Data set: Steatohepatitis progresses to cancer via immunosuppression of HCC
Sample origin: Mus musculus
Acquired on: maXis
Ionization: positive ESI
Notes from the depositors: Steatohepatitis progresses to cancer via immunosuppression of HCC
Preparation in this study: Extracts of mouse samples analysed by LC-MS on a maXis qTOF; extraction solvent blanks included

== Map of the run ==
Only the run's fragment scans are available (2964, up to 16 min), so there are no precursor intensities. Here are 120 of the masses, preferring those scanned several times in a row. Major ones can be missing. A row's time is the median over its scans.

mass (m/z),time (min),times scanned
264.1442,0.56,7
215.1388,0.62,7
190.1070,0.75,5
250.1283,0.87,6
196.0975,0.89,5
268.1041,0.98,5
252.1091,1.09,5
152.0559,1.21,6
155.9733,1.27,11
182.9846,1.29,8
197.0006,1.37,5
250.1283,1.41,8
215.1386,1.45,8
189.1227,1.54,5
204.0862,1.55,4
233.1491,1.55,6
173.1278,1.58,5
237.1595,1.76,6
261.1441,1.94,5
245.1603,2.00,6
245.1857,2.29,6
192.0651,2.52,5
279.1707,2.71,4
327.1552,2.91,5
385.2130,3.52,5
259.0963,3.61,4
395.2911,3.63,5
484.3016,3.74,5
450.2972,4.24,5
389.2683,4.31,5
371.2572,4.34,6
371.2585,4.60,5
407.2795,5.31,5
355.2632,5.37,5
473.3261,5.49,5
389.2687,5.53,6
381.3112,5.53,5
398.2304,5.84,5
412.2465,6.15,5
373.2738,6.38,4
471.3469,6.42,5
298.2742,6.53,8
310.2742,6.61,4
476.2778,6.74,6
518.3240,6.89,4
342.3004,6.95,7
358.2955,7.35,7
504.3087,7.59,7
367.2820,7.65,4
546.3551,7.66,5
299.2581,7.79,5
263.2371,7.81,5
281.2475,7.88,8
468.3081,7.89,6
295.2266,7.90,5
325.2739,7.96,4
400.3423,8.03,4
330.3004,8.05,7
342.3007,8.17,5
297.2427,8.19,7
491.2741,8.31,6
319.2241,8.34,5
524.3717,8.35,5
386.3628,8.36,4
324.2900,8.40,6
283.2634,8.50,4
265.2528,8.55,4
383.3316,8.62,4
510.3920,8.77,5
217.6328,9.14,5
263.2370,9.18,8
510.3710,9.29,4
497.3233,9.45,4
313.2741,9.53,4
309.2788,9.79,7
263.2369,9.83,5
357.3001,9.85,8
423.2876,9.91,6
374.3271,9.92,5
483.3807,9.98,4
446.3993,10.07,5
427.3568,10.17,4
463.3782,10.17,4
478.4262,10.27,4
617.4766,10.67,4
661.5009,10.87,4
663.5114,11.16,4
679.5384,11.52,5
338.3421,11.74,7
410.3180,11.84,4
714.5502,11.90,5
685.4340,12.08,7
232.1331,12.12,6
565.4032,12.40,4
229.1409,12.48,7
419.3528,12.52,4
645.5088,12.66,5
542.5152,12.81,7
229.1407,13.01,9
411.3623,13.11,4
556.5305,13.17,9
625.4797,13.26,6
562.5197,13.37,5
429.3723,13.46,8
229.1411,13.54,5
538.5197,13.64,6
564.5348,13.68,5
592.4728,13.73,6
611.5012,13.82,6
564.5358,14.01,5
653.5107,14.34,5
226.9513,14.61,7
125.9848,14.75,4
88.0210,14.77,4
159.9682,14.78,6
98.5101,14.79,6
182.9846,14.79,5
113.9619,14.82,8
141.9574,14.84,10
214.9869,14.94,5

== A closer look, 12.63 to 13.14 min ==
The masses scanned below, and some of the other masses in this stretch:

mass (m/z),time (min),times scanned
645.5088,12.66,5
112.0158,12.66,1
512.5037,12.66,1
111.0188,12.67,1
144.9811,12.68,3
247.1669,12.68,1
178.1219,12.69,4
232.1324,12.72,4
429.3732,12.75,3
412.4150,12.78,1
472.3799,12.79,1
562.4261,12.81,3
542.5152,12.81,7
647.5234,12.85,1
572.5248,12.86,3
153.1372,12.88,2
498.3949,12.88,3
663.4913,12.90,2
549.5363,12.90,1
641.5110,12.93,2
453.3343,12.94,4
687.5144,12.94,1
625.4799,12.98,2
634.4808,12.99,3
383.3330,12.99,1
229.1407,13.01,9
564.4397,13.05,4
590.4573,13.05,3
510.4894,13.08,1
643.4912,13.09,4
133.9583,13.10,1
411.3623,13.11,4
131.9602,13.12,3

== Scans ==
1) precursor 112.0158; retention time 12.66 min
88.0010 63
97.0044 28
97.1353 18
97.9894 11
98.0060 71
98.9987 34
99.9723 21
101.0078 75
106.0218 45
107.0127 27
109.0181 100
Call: Best ion formula, uncertain: CH7NO3P+. Some main peaks are unassigned, so the spectrum may be mixed.

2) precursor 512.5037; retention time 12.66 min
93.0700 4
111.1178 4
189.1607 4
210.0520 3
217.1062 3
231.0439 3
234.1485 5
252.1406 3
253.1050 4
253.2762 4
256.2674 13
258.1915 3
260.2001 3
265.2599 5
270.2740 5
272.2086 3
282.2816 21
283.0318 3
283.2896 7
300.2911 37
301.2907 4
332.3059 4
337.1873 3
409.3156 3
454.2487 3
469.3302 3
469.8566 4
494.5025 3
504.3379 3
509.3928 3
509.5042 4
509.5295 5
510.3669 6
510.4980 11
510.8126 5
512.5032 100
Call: Best ion formula, uncertain: C32H66NO3+.

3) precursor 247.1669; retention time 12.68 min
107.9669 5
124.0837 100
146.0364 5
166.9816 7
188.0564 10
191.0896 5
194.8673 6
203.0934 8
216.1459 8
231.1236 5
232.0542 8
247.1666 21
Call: Best ion formula, uncertain: C12H19N6+. A better scan would help confirm this. Some main peaks are unassigned, so the spectrum may be mixed.

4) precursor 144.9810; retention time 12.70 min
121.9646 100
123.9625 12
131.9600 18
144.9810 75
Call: Likely inorganic or metal-containing ion.

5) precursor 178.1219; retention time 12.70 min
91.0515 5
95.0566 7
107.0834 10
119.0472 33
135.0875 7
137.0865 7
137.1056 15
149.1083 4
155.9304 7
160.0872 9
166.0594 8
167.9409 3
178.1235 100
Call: Best ion formula, uncertain: C11H16NO+. A better scan would help confirm this.

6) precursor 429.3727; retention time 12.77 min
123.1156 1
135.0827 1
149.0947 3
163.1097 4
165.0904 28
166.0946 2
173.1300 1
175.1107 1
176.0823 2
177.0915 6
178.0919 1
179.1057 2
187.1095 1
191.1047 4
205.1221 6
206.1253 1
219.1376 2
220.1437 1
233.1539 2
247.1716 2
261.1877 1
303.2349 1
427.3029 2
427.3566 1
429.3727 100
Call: The ion is C29H49O2+. A better scan would help confirm this.
Assigned peaks: 123.1156 C9H15+; 149.0947 C10H13O+; 165.0904 C10H13O2+; 175.1107 C12H15O+; 179.1057 C11H15O2+; 205.1221 C13H17O2+; 219.1376 C14H19O2+; 233.1539 C15H21O2+; 429.3727 precursor

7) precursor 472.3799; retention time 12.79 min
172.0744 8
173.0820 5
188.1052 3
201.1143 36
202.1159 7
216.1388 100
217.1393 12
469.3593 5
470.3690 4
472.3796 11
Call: Likely formula C30H49NO3 ([M+H]+, ion C30H50NO3+).
Assigned peaks: 172.0744 C11H10NO+; 201.1143 C13H15NO+•; 216.1388 C14H18NO+; 472.3796 precursor

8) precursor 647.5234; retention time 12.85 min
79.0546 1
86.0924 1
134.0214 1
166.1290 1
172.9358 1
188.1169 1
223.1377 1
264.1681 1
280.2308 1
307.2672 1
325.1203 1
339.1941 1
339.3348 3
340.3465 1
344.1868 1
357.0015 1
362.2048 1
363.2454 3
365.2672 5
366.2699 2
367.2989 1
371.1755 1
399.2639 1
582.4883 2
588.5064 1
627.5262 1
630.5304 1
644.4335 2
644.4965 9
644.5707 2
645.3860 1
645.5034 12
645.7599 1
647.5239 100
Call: Best ion formula, uncertain: C40H71O6+. A better scan would help confirm this.

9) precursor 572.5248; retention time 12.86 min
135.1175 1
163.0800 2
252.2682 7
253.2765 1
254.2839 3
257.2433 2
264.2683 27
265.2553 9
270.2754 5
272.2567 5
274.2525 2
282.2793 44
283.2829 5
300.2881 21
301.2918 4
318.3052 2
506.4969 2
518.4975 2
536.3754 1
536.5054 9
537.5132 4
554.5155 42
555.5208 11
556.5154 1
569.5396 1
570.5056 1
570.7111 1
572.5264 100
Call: Likely formula C34H69NO5 ([M+H]+, ion C34H70NO5+).
Assigned peaks: 252.2682 C17H34N+; 254.2839 C17H36N+; 264.2683 C18H34N+; 272.2567 C16H34NO2+; 274.2525 C19H32N+; 282.2793 C18H36NO+; 300.2881 C18H38NO2+; 554.5155 C34H68NO4+; 572.5264 precursor

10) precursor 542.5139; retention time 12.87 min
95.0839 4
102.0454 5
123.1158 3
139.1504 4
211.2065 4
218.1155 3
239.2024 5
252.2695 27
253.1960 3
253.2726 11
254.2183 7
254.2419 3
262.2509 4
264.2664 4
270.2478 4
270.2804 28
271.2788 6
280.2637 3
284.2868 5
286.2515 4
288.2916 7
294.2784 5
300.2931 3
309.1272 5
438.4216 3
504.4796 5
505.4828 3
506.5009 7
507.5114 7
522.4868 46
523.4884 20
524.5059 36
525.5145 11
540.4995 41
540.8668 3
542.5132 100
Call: The ion is C33H68NO4+. A better scan would help confirm this.

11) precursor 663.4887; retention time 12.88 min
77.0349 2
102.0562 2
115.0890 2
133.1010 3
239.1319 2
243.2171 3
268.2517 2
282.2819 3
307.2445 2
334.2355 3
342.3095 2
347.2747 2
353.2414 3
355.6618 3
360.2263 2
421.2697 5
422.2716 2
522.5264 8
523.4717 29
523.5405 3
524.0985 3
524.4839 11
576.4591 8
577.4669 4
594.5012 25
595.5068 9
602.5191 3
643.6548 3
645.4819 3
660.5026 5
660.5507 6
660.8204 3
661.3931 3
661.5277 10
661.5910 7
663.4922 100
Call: Best ion formula, uncertain: C36H68N2NaO7+. Another ion of the same compound would help confirm this.

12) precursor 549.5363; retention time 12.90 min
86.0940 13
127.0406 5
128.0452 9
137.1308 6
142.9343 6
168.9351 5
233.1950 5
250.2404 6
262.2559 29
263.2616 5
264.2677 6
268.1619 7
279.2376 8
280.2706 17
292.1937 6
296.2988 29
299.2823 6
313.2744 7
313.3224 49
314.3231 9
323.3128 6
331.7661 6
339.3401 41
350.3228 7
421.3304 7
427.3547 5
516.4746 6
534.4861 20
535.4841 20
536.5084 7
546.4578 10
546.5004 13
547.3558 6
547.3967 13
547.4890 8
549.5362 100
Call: No formula scored well. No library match.

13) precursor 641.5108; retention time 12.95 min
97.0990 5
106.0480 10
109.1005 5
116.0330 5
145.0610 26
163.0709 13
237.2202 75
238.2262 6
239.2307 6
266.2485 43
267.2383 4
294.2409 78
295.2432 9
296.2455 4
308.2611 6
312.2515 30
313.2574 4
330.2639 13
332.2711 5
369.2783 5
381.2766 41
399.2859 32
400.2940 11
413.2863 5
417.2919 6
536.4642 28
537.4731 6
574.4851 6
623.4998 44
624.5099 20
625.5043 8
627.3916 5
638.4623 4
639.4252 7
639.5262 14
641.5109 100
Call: Likely formula C36H68N2O7 ([M+H]+, ion C36H69N2O7+). Class: Carboxylic acids and derivatives.
Ranked candidates for C36H68N2O7 [M+H]+: Topostin D (D640), CCCCCCCCCCCCCC(CC(=O)NCC(=O)NC(CO)C(=O)O)OC(=O)CCCCCCCCCCCC(C)C 0.14; CC(C)CCCCCCCCCCCC(=O)OC(CCCCCCCCCCC(C)C)CC(=O)NCC(=O)NC(CO)C(=O)O 0.14; NAGlySer 15:0/16:0, CCCCCCCCCCCCCCC(=O)OC(CCCCCCCC)CCCCCCC(=O)NCC(=O)NC(CO)C(=O)O 0.04; something else 0.68
Assigned peaks: 109.1005 C8H13+; 116.0330 C4H6NO3+; 145.0610 C5H9N2O3+; 163.0709 C5H11N2O4+; 237.2202 C16H29O+; 294.2409 C18H32NO2+; 312.2515 C18H34NO3+; 330.2639 C18H36NO4+; 399.2859 C21H39N2O5+; 536.4642 C33H62NO4+; 623.4998 C36H67N2O6+; 641.5109 precursor

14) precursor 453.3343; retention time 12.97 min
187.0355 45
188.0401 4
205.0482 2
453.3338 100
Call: Best ion formula, uncertain: C28H46NaO3+.
Ranked candidates for C28H46O3 [M+Na]+: Cc1c(O)cc2c(c1C=O)OC(C)(CCCC(C)CCCC(C)CCCC(C)C)CC2 0.11; Cc1cc(O)c(C=O)c2c1OC(C)(CCCC(C)CCCC(C)CCCC(C)C)CC2 0.10; CC(=O)c1c(O)ccc2c1OC(C)(CCCC(C)CCCC(C)CCCC(C)C)CC2 0.06; CC(=O)c1cc2c(cc1O)OC(C)(CCCC(C)CCCC(C)CCCC(C)C)CC2 0.04; something else 0.69
Assigned peaks: 187.0355 C9H8NaO3+; 453.3338 precursor

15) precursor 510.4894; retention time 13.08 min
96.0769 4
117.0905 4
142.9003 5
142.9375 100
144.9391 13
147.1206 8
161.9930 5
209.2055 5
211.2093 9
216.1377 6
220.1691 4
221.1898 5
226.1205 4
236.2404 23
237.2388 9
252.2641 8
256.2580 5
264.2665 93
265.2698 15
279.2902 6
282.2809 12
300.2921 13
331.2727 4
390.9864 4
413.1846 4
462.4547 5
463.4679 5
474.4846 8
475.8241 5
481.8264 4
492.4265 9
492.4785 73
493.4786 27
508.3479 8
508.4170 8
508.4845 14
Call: The ion is C32H64NO3+.

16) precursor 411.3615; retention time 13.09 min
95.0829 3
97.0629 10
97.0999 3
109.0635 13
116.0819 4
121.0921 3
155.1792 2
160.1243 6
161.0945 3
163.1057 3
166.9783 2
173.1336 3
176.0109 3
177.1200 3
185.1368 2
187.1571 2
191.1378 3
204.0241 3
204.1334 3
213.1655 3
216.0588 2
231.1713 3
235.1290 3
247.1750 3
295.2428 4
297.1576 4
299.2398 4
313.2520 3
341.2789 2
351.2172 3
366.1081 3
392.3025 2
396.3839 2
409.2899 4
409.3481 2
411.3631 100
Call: Best ion formula, uncertain: C29H47O+. A better scan would help confirm this.

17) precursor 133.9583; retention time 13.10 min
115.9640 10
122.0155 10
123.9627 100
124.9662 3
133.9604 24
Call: Likely inorganic or metal-containing ion. A better scan would help confirm this.

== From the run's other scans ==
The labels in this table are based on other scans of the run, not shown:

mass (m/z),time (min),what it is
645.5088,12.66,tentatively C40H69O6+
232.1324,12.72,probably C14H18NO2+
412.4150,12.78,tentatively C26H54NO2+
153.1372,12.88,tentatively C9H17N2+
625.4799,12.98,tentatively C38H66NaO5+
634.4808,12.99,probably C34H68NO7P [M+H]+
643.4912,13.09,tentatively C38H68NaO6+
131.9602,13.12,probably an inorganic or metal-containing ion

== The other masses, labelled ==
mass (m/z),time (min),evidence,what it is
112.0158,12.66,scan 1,tentatively CH7NO3P+ (the spectrum may be mixed)
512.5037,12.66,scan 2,tentatively C32H66NO3+
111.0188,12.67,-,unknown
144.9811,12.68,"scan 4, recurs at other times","probably an inorganic or metal-containing ion (perhaps background, or a peak's tail)"
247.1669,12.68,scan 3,tentatively C12H19N6+ (the spectrum may be mixed)
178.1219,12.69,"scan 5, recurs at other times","tentatively C11H16NO+ (perhaps background, or a peak's tail)"
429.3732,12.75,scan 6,probably C29H49O2+
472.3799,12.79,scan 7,probably C30H49NO3 [M+H]+
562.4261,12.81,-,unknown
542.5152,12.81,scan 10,probably C33H68NO4+
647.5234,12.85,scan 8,tentatively C40H71O6+
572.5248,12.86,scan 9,probably C34H69NO5 [M+H]+
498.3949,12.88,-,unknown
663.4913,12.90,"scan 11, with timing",probably [M+Na]+ of the molecule that gives 641.5110 (C36H68N2O7)
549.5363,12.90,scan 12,unknown
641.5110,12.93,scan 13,probably C36H68N2O7 [M+H]+
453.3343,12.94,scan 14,tentatively C28H46NaO3+
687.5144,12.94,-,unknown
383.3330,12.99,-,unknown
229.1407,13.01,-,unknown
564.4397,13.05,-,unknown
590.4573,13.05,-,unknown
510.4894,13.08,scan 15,probably C32H64NO3+
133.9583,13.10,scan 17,probably an inorganic or metal-containing ion
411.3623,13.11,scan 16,tentatively C29H47O+

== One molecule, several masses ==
- At 12.93 min, 2 masses probably come from one molecule, C36H68N2O7: 641.5110 [M+H]+ and 663.4913 [M+Na]+.